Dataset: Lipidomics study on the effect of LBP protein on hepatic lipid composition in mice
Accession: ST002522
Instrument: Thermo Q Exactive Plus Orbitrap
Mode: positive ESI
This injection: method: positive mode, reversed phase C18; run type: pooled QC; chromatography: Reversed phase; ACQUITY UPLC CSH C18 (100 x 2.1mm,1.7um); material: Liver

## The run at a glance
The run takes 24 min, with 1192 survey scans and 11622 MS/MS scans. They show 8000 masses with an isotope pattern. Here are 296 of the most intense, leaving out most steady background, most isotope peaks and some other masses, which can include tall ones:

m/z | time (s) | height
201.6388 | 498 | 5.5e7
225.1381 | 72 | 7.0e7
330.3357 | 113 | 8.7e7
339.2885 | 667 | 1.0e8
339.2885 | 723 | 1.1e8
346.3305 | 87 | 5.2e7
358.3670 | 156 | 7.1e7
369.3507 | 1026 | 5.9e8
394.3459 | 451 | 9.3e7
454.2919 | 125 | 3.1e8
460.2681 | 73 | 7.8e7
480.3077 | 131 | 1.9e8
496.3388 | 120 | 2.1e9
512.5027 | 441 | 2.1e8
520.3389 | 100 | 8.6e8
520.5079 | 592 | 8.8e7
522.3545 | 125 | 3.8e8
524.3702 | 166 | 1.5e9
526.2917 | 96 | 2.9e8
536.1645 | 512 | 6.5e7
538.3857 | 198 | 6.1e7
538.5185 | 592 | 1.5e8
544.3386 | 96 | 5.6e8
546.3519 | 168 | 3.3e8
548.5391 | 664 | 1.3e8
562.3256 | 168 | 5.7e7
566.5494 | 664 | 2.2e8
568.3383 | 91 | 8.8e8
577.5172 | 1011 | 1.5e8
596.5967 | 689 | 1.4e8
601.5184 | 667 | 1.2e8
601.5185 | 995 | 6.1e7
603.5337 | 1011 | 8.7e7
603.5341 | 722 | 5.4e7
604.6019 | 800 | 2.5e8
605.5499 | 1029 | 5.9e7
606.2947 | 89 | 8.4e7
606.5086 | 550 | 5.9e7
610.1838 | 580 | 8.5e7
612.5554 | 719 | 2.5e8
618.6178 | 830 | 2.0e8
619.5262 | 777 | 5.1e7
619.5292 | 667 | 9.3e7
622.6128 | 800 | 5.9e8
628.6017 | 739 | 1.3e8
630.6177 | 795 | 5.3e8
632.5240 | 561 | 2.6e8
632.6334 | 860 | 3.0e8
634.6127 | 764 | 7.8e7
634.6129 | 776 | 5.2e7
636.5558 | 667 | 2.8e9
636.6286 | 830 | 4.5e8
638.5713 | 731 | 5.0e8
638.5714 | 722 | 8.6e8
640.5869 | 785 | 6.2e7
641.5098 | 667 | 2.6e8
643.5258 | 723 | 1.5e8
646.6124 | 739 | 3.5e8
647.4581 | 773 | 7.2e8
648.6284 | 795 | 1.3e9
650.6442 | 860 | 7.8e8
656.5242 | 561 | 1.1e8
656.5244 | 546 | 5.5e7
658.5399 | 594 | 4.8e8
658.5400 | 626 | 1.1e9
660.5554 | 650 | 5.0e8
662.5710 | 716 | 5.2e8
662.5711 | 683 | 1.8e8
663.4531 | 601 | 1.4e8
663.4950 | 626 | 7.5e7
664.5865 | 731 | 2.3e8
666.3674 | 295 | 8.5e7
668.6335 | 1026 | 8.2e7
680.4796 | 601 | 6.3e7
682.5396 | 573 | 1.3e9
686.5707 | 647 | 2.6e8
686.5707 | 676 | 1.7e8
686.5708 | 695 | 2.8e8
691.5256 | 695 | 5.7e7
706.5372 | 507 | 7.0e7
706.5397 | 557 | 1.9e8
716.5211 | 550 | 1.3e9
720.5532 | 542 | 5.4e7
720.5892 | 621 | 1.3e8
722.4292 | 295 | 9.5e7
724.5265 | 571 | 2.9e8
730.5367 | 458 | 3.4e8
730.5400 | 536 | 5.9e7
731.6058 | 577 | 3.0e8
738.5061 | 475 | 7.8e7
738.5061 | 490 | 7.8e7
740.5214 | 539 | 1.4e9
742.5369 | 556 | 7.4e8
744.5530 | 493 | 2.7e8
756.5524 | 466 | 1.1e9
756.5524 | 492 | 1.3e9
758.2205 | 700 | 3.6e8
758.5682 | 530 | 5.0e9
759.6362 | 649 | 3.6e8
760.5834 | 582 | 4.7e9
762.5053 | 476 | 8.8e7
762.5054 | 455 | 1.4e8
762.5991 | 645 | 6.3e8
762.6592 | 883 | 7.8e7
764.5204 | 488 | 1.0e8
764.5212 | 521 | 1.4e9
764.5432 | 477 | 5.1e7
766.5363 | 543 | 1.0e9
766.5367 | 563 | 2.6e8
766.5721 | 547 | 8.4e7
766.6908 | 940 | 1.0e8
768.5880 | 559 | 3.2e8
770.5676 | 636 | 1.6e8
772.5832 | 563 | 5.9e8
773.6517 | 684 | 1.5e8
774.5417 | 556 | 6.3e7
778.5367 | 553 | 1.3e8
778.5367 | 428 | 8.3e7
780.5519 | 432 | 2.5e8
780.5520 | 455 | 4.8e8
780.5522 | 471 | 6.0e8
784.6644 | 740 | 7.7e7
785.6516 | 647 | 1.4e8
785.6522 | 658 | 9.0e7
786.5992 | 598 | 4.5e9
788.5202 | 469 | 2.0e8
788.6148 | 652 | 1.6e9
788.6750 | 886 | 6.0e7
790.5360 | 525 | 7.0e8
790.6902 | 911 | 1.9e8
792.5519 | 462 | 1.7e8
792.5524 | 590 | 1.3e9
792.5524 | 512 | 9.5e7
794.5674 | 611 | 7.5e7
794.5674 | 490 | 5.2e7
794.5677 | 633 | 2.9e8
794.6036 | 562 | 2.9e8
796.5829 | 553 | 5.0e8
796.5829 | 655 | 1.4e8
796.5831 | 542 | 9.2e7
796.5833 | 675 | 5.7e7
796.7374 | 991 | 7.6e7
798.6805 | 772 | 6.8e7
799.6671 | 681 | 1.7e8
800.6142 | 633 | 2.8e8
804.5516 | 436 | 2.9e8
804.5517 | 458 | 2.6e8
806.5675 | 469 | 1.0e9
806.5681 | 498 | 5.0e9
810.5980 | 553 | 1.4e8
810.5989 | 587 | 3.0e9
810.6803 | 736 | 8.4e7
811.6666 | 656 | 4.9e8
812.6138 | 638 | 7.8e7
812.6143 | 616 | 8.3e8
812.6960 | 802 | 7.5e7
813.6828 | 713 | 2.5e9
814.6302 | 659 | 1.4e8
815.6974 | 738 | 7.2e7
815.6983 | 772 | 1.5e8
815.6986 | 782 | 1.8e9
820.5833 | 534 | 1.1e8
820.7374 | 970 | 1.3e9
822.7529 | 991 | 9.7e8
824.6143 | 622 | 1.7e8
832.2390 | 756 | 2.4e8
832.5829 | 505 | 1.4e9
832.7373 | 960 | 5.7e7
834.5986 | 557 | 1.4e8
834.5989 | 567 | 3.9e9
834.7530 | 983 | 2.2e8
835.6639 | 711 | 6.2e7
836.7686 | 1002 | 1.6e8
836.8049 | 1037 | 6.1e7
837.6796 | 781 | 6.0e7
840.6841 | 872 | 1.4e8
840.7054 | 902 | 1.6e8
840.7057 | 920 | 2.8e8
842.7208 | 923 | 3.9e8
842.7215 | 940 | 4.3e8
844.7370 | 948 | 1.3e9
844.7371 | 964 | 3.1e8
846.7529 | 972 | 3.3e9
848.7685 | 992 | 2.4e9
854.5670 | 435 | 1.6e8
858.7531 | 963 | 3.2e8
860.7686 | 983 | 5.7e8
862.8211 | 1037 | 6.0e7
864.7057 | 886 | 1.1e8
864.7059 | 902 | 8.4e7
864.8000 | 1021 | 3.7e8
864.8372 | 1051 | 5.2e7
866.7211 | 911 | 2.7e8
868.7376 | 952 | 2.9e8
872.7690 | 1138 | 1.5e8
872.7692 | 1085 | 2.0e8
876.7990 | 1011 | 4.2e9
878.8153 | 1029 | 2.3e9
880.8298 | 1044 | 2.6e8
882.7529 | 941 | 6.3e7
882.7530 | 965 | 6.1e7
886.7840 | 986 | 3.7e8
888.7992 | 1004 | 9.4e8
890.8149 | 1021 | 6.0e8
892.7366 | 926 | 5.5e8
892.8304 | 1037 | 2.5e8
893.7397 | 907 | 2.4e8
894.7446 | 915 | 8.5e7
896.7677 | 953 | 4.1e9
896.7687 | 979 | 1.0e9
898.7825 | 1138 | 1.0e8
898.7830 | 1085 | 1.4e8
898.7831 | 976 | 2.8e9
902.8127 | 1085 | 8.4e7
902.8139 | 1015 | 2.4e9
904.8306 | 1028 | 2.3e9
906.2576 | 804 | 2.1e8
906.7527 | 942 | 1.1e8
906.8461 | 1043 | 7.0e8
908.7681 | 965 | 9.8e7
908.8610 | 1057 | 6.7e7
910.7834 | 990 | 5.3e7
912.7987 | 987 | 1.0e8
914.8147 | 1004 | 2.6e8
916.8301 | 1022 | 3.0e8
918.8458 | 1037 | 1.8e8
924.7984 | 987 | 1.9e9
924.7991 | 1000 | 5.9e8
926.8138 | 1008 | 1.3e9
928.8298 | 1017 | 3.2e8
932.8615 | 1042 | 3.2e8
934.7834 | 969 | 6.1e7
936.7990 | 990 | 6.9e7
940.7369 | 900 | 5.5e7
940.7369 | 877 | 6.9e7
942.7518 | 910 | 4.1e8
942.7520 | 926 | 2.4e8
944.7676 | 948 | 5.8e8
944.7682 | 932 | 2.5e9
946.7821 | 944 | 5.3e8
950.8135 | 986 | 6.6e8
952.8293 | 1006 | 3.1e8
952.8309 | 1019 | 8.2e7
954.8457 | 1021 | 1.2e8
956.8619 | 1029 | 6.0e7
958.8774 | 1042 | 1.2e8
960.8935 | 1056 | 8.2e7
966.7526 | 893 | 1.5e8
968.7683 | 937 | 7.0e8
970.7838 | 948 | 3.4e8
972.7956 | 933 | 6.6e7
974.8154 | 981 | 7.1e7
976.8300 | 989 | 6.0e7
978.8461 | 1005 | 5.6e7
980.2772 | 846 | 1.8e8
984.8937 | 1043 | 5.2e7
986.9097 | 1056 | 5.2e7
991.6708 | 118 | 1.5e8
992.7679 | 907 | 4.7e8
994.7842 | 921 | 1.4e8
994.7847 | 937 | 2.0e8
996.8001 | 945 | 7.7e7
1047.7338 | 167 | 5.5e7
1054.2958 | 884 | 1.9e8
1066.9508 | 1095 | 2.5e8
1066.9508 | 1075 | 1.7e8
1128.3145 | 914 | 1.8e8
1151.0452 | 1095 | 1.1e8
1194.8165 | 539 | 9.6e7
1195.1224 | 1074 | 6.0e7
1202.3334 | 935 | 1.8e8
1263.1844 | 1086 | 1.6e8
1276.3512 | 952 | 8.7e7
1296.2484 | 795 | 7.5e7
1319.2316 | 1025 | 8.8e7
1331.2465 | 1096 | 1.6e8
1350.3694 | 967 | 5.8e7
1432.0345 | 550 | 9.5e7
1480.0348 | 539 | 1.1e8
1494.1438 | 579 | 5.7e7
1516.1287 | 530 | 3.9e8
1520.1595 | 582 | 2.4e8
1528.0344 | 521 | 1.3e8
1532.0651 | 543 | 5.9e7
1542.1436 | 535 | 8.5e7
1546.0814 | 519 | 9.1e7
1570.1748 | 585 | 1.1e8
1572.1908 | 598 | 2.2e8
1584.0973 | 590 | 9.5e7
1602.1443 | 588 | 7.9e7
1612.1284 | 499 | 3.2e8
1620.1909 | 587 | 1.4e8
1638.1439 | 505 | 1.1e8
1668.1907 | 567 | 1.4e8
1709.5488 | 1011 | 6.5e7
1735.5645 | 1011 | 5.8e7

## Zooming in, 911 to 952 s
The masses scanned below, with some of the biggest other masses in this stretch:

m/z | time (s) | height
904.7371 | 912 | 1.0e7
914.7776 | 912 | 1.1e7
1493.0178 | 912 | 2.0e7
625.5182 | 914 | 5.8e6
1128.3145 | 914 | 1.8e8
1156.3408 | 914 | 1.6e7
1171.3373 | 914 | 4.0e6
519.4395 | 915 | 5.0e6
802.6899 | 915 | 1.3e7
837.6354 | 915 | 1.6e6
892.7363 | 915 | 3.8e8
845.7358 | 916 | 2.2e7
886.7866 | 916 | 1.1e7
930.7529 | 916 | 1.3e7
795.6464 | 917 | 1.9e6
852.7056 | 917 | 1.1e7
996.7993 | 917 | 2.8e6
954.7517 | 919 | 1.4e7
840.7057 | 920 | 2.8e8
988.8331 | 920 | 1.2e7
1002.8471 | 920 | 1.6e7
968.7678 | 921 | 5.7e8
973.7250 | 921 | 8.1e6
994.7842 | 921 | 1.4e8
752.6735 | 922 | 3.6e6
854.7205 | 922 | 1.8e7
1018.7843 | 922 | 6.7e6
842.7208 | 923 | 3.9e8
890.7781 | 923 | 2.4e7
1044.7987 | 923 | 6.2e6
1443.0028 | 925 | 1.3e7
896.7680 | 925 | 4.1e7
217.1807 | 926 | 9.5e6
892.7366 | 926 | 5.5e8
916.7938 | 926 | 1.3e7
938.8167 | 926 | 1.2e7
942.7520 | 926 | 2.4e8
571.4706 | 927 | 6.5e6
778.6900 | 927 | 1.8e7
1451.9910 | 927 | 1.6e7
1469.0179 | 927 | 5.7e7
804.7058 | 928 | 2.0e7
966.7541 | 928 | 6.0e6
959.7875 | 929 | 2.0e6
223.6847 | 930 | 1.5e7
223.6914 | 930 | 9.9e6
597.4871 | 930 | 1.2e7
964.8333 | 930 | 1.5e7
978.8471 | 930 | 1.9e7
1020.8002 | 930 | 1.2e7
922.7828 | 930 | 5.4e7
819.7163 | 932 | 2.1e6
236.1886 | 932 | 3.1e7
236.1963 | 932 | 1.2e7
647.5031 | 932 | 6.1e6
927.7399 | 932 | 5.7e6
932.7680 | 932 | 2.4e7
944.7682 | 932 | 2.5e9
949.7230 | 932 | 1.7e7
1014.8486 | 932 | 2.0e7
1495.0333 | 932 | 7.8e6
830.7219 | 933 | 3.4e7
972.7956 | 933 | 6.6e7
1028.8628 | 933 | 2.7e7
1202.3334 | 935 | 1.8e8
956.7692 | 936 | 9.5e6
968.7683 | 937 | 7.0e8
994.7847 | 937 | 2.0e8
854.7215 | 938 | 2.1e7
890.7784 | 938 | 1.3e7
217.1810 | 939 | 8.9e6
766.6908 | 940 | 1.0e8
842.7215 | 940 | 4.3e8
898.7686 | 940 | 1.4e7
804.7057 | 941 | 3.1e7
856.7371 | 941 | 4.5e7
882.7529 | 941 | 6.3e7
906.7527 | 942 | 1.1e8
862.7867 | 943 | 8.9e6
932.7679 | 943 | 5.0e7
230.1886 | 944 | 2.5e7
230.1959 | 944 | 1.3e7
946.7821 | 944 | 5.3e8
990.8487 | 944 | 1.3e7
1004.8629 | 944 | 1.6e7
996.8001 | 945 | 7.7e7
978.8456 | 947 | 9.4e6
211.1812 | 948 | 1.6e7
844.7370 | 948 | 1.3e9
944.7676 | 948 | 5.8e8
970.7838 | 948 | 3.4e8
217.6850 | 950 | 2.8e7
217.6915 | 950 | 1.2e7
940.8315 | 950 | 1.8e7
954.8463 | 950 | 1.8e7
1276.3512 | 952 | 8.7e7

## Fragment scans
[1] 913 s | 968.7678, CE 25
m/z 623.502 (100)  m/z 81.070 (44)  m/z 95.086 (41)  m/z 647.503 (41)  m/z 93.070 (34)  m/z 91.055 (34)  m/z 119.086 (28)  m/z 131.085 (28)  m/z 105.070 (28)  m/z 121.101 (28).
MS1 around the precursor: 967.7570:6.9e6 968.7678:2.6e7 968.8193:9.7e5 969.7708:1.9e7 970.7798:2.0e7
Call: [M+NH4]+ of TG 60:12, C63H98O6 (rule-based lipid annotation).
Fragment ions: 81.070 = C6H9+; 91.055 = C7H7+; 93.070 = C7H9+; 95.086 = C7H11+; 105.070 = C8H9+; 119.086 = C9H11+; 121.101 = C9H13+; 131.085 = C10H11+; 623.502 = C41H67O4+; 647.503 = C43H67O4+

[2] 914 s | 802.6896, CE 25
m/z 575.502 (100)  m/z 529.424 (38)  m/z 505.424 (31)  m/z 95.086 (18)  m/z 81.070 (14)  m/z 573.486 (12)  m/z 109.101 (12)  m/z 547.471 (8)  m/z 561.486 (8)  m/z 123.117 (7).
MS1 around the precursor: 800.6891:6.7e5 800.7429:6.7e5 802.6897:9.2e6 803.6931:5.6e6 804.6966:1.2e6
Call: triacylglycerol; TG 47:4; C50H88O6; [M+NH4]+.
Fragment ions: 81.070 = C6H9+; 95.086 = C7H11+; 109.101 = C8H13+; 123.117 = C9H15+; 505.424 = C32H57O4+; 529.424 = C34H57O4+; 547.471 = C35H63O4+; 573.486 = C37H65O4+; 575.502 = C37H67O4+

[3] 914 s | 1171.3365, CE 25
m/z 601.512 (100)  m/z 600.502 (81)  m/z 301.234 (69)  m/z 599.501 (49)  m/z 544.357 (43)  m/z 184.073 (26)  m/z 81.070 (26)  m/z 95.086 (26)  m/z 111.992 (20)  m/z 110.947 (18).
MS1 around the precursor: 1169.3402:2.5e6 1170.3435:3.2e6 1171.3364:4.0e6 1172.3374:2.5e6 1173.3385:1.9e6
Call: By mass alone: 95.086 C7H11+, 81.070 C6H9+.

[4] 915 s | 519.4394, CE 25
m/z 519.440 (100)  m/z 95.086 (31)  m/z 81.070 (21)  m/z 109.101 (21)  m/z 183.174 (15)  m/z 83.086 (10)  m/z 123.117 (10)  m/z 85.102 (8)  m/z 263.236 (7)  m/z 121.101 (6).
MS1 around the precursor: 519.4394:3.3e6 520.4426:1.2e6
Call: Ion formula C33H59O4+; adduct and structure open. Likely class: Glycerolipids.
Fragment ions: 81.070 = C6H9+; 83.086 = C6H11+; 85.102 = C6H13+; 95.086 = C7H11+; 109.101 = C8H13+; 121.101 = C9H13+; 123.117 = C9H15+; 183.174 = C12H23O+; 263.236 = C18H31O+; 519.440 = C33H59O4+ (precursor)

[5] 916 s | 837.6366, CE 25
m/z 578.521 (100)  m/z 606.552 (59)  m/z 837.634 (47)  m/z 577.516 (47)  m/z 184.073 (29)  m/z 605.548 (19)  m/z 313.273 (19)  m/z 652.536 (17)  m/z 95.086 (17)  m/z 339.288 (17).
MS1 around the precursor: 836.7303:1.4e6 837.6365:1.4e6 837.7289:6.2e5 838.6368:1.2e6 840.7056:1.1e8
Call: Tentative composition C51H90KO6+.
Fragment ions: 95.086 = C7H11+; 313.273 = C19H37O3+; 578.521 = C39H71K+•; 606.552 = C41H75K+•; 837.634 = C51H90KO6+ (precursor)

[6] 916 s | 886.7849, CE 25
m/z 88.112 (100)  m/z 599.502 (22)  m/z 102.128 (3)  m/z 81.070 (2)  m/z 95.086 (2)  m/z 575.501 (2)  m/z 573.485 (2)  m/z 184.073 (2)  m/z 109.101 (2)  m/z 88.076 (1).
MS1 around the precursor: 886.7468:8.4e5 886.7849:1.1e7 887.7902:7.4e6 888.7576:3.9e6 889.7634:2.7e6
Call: Ion formula C56H104NO6+; adduct and structure open. Likely class: Glycerolipids.
Fragment ions: 599.502 = C39H67O4+

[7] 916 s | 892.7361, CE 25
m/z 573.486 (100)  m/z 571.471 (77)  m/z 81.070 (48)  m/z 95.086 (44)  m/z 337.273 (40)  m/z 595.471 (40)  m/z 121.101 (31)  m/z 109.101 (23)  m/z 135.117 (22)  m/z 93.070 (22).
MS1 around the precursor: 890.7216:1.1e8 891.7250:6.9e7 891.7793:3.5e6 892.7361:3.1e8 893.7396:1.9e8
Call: Ion formula C55H99NNaO6+; adduct and structure open. Another ion of the same compound would help confirm this.
Fragment ions: 81.070 = C6H9+; 93.070 = C7H9+; 95.086 = C7H11+; 109.101 = C8H13+; 121.101 = C9H13+; 135.117 = C10H15+; 337.273 = C19H38NaO3+

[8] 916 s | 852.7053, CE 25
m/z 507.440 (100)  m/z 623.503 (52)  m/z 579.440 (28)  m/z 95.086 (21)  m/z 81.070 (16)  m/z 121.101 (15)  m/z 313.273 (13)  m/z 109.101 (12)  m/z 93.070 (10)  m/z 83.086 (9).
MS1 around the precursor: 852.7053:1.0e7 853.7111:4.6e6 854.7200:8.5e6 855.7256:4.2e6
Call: Lipid: TG 51:7 (C54H90O6, [M+NH4]+).
Fragment ions: 81.070 = C6H9+; 83.086 = C6H11+; 93.070 = C7H9+; 95.086 = C7H11+; 109.101 = C8H13+; 121.101 = C9H13+; 313.273 = C19H37O3+; 507.440 = C32H59O4+; 579.440 = C38H59O4+; 623.503 = C41H67O4+

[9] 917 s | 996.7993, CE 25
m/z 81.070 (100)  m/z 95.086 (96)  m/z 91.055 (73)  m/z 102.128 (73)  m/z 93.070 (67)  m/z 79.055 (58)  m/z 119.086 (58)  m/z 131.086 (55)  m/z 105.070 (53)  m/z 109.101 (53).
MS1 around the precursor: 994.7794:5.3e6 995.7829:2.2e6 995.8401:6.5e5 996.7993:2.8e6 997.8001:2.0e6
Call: Ion formula C65H106NO6+; adduct and structure open. Likely class: Glycerolipids.
Fragment ions: 79.055 = C6H7+; 81.070 = C6H9+; 91.055 = C7H7+; 93.070 = C7H9+; 95.086 = C7H11+; 105.070 = C8H9+; 109.101 = C8H13+; 119.086 = C9H11+; 131.086 = C10H11+

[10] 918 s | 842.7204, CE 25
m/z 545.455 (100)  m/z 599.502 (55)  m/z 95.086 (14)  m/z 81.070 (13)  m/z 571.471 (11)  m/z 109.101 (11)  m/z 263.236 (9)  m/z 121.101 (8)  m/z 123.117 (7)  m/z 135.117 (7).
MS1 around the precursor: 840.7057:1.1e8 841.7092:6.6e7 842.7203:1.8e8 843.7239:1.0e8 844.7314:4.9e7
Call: [M+NH4]+ of TG 50:5, C53H92O6 (rule-based lipid annotation).
Fragment ions: 81.070 = C6H9+; 95.086 = C7H11+; 109.101 = C8H13+; 121.101 = C9H13+; 123.117 = C9H15+; 135.117 = C10H15+; 263.236 = C18H31O+; 545.455 = C35H61O4+; 571.471 = C37H63O4+; 599.502 = C39H67O4+

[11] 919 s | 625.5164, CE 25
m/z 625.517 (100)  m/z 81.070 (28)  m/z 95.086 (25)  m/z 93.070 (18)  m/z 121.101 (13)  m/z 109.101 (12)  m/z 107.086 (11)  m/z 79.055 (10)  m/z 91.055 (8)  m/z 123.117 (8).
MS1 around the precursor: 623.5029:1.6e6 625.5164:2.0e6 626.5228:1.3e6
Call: Ion formula C41H69O4+; adduct and structure open. Likely class: Glycerolipids.
Fragment ions: 79.055 = C6H7+; 81.070 = C6H9+; 91.055 = C7H7+; 93.070 = C7H9+; 95.086 = C7H11+; 107.086 = C8H11+; 109.101 = C8H13+; 121.101 = C9H13+; 123.117 = C9H15+; 625.517 = C41H69O4+ (precursor)

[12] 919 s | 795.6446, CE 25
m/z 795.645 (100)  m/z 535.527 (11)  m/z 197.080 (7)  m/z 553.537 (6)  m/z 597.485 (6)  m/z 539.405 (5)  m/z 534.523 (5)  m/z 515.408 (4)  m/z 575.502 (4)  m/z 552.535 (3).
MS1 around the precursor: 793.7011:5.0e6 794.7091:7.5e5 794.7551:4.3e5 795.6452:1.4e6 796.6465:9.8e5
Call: Ion formula C49H88NaO6+; adduct and structure open. Likely class: Glycerolipids. Another ion of the same compound would help confirm this.
Fragment ions: 197.080 = C10H13O4+; 553.537 = C39H69O+; 575.502 = C35H68NaO4+; 597.485 = C37H66NaO4+; 795.645 = C49H88NaO6+ (precursor)

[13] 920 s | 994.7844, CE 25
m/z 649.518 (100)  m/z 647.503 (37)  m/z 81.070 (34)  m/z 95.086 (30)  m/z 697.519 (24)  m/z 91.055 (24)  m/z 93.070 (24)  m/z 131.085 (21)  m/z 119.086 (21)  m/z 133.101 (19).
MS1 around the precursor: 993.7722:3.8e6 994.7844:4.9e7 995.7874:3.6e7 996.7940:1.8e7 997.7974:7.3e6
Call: Level 3: TG 62:13 | C65H100O6 | [M+NH4]+.
Fragment ions: 81.070 = C6H9+; 91.055 = C7H7+; 93.070 = C7H9+; 95.086 = C7H11+; 119.086 = C9H11+; 131.085 = C10H11+; 133.101 = C10H13+; 647.503 = C43H67O4+; 649.518 = C43H69O4+; 697.519 = C47H69O4+

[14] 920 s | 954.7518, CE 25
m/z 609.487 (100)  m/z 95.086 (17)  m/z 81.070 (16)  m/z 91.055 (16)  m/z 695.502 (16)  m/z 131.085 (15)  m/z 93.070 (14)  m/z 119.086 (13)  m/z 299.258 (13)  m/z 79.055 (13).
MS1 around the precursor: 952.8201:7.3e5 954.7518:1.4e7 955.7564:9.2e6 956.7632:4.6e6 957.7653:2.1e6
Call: Level 3: TG 59:12 | C62H96O6 | [M+NH4]+.
Fragment ions: 79.055 = C6H7+; 81.070 = C6H9+; 91.055 = C7H7+; 93.070 = C7H9+; 95.086 = C7H11+; 119.086 = C9H11+; 131.085 = C10H11+; 299.258 = C18H35O3+; 609.487 = C40H65O4+; 695.502 = C47H67O4+

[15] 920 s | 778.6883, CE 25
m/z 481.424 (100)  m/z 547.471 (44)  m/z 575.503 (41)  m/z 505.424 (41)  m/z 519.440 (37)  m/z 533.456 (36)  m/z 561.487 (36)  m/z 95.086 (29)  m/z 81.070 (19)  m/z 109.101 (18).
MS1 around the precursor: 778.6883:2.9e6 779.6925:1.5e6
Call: [M+NH4]+ of TG 45:2, C48H88O6 (rule-based lipid annotation).
Fragment ions: 81.070 = C6H9+; 95.086 = C7H11+; 109.101 = C8H13+; 481.424 = C30H57O4+; 505.424 = C32H57O4+; 519.440 = C33H59O4+; 533.456 = C34H61O4+; 547.471 = C35H63O4+; 561.487 = C36H65O4+; 575.503 = C37H67O4+

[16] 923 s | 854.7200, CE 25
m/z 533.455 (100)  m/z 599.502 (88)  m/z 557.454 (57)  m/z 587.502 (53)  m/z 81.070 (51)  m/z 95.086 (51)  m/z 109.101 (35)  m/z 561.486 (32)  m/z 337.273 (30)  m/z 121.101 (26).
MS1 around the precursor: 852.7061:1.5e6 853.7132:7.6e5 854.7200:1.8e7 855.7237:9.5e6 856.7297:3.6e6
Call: [M+NH4]+ of TG 51:6, C54H92O6 (rule-based lipid annotation). Sum composition; the individual chains are not resolved.
Fragment ions: 81.070 = C6H9+; 95.086 = C7H11+; 109.101 = C8H13+; 121.101 = C9H13+; 533.455 = C34H61O4+; 599.502 = C39H67O4+

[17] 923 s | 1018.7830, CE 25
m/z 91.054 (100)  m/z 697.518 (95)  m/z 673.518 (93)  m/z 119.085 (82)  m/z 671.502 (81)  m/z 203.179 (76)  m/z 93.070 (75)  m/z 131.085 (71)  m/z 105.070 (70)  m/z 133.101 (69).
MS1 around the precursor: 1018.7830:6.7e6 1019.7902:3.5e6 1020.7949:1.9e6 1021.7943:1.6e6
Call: Likely formula C67H100O6 ([M+NH4]+, ion C67H104NO6+). Likely class: Glycerolipids.
Fragment ions: 91.054 = C7H7+; 93.070 = C7H9+; 105.070 = C8H9+; 119.085 = C9H11+; 131.085 = C10H11+; 133.101 = C10H13+; 203.179 = C15H23+; 671.502 = C45H67O4+; 673.518 = C45H69O4+; 697.518 = C47H69O4+

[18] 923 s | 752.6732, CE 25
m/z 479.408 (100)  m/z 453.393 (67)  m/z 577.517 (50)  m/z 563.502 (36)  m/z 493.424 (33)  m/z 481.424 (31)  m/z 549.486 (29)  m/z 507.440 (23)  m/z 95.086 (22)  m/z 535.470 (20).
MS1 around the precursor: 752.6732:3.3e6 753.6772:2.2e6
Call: [M+NH4]+ of TG 43:1, C46H86O6 (rule-based lipid annotation).
Fragment ions: 95.086 = C7H11+; 453.393 = C28H53O4+; 479.408 = C30H55O4+; 481.424 = C30H57O4+; 493.424 = C31H57O4+; 507.440 = C32H59O4+; 549.486 = C35H65O4+; 563.502 = C36H67O4+

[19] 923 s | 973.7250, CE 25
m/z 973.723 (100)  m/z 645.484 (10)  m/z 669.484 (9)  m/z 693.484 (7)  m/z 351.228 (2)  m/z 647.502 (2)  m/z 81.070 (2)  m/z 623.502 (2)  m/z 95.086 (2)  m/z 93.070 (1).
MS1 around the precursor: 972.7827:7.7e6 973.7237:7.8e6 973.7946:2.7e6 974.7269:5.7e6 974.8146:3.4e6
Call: Comes out with scan 1, and the two masses fit one molecule, C63H98O6, as [M+NH4]+ there and [M+Na]+ here. The ion is then C63H98NaO6+.
Fragment ions: 81.070 = C6H9+; 93.070 = C7H9+; 95.086 = C7H11+; 645.484 = C41H66NaO4+; 647.502 = C41H68NaO4+; 669.484 = C43H66NaO4+; 693.484 = C45H66NaO4+; 973.723 = C63H98NaO6+ (precursor)

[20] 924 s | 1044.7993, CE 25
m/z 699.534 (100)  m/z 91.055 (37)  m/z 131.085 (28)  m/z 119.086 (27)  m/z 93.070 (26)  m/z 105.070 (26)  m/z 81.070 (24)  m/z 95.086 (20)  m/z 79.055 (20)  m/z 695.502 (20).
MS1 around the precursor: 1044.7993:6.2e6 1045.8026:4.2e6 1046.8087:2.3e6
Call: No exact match. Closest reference: TG 60:12 ([M+NH4]+ 968.7702), shifted by +76.0313 (+C6H4). Formula C69H102O6, [M+NH4]+. The formula is firmer than the structure.
Fragment ions: 91.055 = C7H7+; 93.070 = C7H9+; 95.086 = C7H11+; 105.070 = C8H9+; 119.086 = C9H11+; 131.085 = C10H11+; 695.502 = C47H67O4+; 699.534 = C47H71O4+

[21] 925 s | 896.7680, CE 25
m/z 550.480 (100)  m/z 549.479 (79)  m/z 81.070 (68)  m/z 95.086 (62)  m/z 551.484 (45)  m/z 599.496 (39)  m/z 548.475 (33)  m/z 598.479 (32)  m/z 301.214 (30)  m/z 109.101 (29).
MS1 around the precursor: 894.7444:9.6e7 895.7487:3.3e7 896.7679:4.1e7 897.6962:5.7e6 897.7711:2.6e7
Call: Ion formula C57H102NO6+; adduct and structure open. This scan alone may not settle the call.

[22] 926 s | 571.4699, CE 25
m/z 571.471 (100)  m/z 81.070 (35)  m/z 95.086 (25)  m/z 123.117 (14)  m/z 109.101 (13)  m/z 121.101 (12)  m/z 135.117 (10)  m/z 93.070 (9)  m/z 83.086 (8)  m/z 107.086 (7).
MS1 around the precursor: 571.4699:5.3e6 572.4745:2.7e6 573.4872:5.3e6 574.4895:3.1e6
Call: Appears at about the same time as scan 10, which has this ion among its fragments, so it may be a piece broken off in the ion source. From this scan alone: Tentative composition C37H63O4+.
Fragment ions: 81.070 = C6H9+; 83.086 = C6H11+; 93.070 = C7H9+; 95.086 = C7H11+; 107.086 = C8H11+; 109.101 = C8H13+; 121.101 = C9H13+; 123.117 = C9H15+; 135.117 = C10H15+; 571.471 = C37H63O4+ (precursor)

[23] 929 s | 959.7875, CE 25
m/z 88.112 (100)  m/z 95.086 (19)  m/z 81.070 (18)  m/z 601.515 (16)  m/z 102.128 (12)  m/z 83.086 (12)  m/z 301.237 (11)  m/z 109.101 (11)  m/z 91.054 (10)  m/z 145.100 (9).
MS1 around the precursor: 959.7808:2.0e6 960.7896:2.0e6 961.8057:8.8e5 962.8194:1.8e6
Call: Tentative composition C62H104NO6+. Likely class: Glycerolipids. The selected precursor is its M+1 isotope peak.

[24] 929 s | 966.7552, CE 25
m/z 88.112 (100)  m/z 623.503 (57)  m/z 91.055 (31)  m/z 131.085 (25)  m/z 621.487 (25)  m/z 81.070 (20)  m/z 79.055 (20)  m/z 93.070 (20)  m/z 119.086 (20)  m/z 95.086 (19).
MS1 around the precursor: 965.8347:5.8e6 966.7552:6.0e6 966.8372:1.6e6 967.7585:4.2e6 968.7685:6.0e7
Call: Ion formula C63H100NO6+; adduct and structure open. Likely class: Glycerolipids.
Fragment ions: 79.055 = C6H7+; 81.070 = C6H9+; 91.055 = C7H7+; 93.070 = C7H9+; 95.086 = C7H11+; 119.086 = C9H11+; 131.085 = C10H11+; 621.487 = C41H65O4+; 623.503 = C41H67O4+

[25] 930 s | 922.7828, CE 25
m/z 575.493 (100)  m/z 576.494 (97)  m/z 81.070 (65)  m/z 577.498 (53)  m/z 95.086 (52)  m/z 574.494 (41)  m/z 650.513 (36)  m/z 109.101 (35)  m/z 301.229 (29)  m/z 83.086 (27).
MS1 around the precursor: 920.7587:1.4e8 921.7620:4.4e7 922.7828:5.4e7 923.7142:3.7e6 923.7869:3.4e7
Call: Ion formula C59H104NO6+; adduct and structure open.
Fragment ions: 81.070 = C6H9+; 83.086 = C6H11+; 95.086 = C7H11+; 109.101 = C8H13+; 575.493 = C36H65NO4+•; 577.498 = C40H65O2+; 650.513 = C42H68NO4+

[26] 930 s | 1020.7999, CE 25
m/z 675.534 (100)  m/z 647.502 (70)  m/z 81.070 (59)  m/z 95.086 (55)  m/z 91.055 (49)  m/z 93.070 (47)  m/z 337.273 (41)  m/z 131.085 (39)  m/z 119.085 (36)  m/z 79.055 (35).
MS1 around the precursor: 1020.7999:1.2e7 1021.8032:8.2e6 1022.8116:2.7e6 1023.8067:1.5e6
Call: Likely formula C67H102O6 ([M+NH4]+, ion C67H106NO6+). Likely class: Glycerolipids.
Fragment ions: 79.055 = C6H7+; 81.070 = C6H9+; 91.055 = C7H7+; 93.070 = C7H9+; 95.086 = C7H11+; 119.085 = C9H11+; 131.085 = C10H11+; 337.273 = C21H37O3+; 647.502 = C43H67O4+; 675.534 = C45H71O4+

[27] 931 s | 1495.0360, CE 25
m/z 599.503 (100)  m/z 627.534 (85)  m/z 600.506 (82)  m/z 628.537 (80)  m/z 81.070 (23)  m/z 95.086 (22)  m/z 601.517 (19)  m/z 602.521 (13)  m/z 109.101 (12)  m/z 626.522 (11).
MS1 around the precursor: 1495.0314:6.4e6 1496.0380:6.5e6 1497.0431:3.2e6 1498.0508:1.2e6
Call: Tentative composition C83H150NO17P2+. Much of the strong signal is not assigned to this ion.

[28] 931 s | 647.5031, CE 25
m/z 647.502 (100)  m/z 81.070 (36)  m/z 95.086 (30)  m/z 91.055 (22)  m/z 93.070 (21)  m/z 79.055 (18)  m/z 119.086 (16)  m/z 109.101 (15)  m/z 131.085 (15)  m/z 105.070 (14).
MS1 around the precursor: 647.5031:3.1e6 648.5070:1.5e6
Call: Likely formula C43H68O5 ([M+H-H2O]+, ion C43H67O4+).
Fragment ions: 79.055 = C6H7+; 81.070 = C6H9+; 91.055 = C7H7+; 93.070 = C7H9+; 95.086 = C7H11+; 105.070 = C8H9+; 109.101 = C8H13+; 119.086 = C9H11+; 131.085 = C10H11+; 647.502 = C43H67O4+ (precursor)

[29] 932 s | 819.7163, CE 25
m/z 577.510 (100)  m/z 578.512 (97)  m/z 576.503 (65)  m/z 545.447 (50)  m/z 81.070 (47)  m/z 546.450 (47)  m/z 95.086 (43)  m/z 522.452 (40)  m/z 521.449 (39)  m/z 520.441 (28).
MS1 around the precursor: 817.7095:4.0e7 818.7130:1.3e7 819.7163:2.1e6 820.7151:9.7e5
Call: Tentative composition C50H95N2O6+. Another ion of the same compound would help confirm this.
Fragment ions: 81.070 = C6H9+; 95.086 = C7H11+; 522.452 = C32H60NO4+; 545.447 = C34H59NO4+•; 577.510 = C36H67NO4+•

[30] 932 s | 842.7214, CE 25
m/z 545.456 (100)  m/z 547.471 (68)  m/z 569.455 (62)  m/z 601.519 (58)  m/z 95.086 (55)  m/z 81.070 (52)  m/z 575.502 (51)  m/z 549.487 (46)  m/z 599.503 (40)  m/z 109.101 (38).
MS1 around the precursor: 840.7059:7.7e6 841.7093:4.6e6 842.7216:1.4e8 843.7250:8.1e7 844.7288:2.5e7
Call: [M+NH4]+ of TG 50:5, C53H92O6 (rule-based lipid annotation).
Fragment ions: 81.070 = C6H9+; 95.086 = C7H11+; 109.101 = C8H13+; 545.456 = C35H61O4+; 547.471 = C35H63O4+; 549.487 = C35H65O4+; 569.455 = C37H61O4+; 575.502 = C37H67O4+; 599.503 = C39H67O4+; 601.519 = C39H69O4+

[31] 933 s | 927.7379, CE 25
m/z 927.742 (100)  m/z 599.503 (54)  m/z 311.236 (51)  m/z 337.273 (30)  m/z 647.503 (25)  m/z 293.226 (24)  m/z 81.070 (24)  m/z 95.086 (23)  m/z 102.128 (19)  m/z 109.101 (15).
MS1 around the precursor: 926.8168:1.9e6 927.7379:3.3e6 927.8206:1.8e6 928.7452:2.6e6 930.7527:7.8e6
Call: Tentative composition C59H100NaO6+.
Fragment ions: 81.070 = C6H9+; 95.086 = C7H11+; 109.101 = C8H13+; 927.742 = C59H100NaO6+ (precursor)

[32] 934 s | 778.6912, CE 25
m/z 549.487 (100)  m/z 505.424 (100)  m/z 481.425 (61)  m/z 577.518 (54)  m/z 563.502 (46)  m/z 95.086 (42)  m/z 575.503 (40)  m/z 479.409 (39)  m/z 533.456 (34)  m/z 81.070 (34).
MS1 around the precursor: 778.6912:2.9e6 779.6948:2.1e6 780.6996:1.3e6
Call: triacylglycerol; TG 45:2; C48H88O6; [M+NH4]+.
Fragment ions: 81.070 = C6H9+; 95.086 = C7H11+; 479.409 = C30H55O4+; 481.425 = C30H57O4+; 505.424 = C32H57O4+; 533.456 = C34H61O4+; 549.487 = C35H65O4+; 563.502 = C36H67O4+; 575.503 = C37H67O4+; 577.518 = C37H69O4+

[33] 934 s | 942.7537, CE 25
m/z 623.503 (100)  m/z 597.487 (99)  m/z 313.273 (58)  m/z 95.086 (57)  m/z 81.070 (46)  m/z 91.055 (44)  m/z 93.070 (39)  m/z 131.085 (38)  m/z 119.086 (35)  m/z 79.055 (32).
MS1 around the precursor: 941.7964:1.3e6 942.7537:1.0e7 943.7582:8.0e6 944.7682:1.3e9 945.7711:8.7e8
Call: Lipid: TG 58:11 (C61H96O6, [M+NH4]+).
Fragment ions: 79.055 = C6H7+; 81.070 = C6H9+; 91.055 = C7H7+; 93.070 = C7H9+; 95.086 = C7H11+; 119.086 = C9H11+; 131.085 = C10H11+; 313.273 = C19H37O3+; 597.487 = C39H65O4+; 623.503 = C41H67O4+

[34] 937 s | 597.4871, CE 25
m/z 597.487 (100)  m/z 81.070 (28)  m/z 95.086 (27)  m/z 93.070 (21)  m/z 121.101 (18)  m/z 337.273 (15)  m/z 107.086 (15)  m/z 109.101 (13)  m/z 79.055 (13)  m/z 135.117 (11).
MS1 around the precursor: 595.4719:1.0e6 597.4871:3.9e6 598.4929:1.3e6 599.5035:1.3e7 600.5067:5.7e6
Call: Ion formula C39H65O4+; adduct and structure open. Likely class: Glycerolipids.
Fragment ions: 79.055 = C6H7+; 81.070 = C6H9+; 93.070 = C7H9+; 95.086 = C7H11+; 107.086 = C8H11+; 109.101 = C8H13+; 121.101 = C9H13+; 135.117 = C10H15+; 597.487 = C39H65O4+ (precursor)

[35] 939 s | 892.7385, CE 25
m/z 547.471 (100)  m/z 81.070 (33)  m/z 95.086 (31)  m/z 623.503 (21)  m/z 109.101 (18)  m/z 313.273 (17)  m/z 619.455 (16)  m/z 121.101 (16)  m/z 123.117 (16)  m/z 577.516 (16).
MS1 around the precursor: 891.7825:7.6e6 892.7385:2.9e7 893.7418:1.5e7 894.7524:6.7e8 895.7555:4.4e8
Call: triacylglycerol; TG 54:8; C57H94O6; [M+NH4]+.
Fragment ions: 81.070 = C6H9+; 95.086 = C7H11+; 109.101 = C8H13+; 121.101 = C9H13+; 123.117 = C9H15+; 313.273 = C19H37O3+; 547.471 = C35H63O4+; 623.503 = C41H67O4+

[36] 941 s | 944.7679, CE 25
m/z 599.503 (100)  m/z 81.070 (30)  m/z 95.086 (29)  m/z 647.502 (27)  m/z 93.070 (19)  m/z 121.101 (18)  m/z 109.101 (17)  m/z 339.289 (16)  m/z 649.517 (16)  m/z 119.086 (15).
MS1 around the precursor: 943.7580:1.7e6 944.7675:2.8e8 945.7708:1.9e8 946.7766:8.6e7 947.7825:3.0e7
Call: Lipid: TG 58:10 (C61H98O6, [M+NH4]+).
Fragment ions: 81.070 = C6H9+; 93.070 = C7H9+; 95.086 = C7H11+; 109.101 = C8H13+; 119.086 = C9H11+; 121.101 = C9H13+; 339.289 = C21H39O3+; 599.503 = C39H67O4+; 647.502 = C43H67O4+; 649.517 = C43H69O4+

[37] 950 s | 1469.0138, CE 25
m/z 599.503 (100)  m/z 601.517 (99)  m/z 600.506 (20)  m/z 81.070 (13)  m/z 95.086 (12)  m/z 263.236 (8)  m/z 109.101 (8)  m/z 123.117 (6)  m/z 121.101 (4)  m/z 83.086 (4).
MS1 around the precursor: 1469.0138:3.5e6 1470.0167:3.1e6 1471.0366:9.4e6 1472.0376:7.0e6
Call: Ion formula C81H148NO17P2+; adduct and structure open. Much of the strong signal is not assigned to this ion.

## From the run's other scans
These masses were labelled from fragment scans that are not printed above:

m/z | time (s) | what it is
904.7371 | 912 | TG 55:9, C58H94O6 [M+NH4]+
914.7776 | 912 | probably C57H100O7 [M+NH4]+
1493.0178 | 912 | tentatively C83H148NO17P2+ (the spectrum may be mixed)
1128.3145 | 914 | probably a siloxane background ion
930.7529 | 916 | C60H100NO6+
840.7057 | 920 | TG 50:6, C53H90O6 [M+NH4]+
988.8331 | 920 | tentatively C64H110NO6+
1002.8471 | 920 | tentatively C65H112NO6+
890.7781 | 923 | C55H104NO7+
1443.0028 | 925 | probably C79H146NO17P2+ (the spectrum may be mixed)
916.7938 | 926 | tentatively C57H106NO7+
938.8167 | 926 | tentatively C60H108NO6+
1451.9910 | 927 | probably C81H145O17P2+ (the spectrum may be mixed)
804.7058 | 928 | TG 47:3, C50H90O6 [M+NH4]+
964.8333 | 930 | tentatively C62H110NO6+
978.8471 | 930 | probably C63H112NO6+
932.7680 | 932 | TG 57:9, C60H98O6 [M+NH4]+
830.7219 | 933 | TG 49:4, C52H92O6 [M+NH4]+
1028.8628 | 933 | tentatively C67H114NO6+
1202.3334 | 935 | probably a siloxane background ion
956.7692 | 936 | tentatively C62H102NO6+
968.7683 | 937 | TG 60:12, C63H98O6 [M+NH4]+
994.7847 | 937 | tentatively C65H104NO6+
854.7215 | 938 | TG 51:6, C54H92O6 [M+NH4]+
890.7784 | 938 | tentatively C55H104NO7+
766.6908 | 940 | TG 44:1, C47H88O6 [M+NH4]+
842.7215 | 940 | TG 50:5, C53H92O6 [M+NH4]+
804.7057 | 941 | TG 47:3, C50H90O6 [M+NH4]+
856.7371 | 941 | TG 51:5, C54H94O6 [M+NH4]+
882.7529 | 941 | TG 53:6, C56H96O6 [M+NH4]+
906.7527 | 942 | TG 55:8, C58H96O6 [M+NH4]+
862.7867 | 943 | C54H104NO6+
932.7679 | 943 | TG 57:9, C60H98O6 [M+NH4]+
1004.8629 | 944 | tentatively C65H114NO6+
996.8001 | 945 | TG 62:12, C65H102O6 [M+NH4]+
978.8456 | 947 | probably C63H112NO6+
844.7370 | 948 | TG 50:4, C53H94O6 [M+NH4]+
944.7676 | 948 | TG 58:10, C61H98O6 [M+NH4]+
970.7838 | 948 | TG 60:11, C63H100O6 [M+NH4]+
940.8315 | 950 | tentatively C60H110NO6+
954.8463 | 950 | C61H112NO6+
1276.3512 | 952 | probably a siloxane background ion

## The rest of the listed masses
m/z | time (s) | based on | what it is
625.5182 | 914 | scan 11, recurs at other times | C41H69O4+ (perhaps background, or a peak's tail)
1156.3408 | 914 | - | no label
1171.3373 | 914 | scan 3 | no label
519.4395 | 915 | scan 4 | C33H59O4+
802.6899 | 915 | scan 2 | TG 47:4, C50H88O6 [M+NH4]+
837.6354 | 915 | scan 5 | tentatively C51H90KO6+
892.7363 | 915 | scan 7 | probably C55H99NNaO6+
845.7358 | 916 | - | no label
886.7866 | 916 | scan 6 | C56H104NO6+
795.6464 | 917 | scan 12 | probably C49H88NaO6+
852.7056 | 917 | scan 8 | TG 51:7, C54H90O6 [M+NH4]+
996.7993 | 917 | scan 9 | C65H106NO6+
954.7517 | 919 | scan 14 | TG 59:12, C62H96O6 [M+NH4]+
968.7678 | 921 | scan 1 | TG 60:12, C63H98O6 [M+NH4]+
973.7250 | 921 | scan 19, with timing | probably [M+Na]+ of the molecule that gives 968.7678 (TG 60:12)
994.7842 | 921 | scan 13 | TG 62:13, C65H100O6 [M+NH4]+
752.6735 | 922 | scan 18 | TG 43:1, C46H86O6 [M+NH4]+
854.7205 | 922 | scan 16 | TG 51:6, C54H92O6 [M+NH4]+
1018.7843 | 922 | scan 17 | probably C67H100O6 [M+NH4]+
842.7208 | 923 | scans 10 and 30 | TG 50:5, C53H92O6 [M+NH4]+
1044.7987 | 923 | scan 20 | probably C69H102O6 [M+NH4]+
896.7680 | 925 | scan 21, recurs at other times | probably C57H102NO6+ (perhaps background, or a peak's tail)
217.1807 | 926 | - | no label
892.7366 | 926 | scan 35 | TG 54:8, C57H94O6 [M+NH4]+
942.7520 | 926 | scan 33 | TG 58:11, C61H96O6 [M+NH4]+
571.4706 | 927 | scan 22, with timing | C37H63O4+, probably an in-source fragment of the molecule that gives 842.7208 (TG 50:5)
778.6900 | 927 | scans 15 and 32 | TG 45:2, C48H88O6 [M+NH4]+
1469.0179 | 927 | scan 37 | probably C81H148NO17P2+ (the spectrum may be mixed)
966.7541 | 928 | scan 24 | C63H100NO6+
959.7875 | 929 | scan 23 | perhaps an isotope peak of C62H104NO6+
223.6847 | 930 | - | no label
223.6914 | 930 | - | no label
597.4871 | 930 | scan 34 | C39H65O4+
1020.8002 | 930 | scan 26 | probably C67H102O6 [M+NH4]+
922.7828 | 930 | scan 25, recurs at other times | C59H104NO6+ (perhaps background, or a peak's tail)
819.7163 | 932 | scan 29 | tentatively C50H95N2O6+
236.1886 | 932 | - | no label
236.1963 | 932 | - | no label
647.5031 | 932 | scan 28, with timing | C43H67O4+, probably an in-source fragment of the molecule that gives 944.7682 (TG 58:10)
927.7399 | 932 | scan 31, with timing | tentatively C59H100NaO6+, though it may just be [M+H]+ of the molecule that gives 944.7682 (TG 58:10)
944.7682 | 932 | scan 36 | TG 58:10, C61H98O6 [M+NH4]+
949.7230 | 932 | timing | probably [M+Na]+ of the molecule that gives 944.7682 (TG 58:10)
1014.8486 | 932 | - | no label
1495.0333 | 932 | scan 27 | tentatively C83H150NO17P2+ (the spectrum may be mixed)
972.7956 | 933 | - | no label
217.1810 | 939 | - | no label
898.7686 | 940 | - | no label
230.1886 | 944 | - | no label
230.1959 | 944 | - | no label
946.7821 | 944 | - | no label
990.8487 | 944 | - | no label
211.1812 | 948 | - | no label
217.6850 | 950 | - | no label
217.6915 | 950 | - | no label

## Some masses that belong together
- At 921 s, 2 masses probably come from one molecule, TG 60:12 (C63H98O6): 968.7678 [M+NH4]+ and 973.7250 [M+Na]+.
- At 923 s, 2 masses probably come from one molecule, TG 50:5 (C53H92O6): 842.7208 [M+NH4]+ and 571.4706 fragment.
- At 932 s, 3 masses probably come from one molecule, TG 58:10 (C61H98O6): 944.7682 [M+NH4]+, 949.7230 [M+Na]+ and 647.5031 fragment.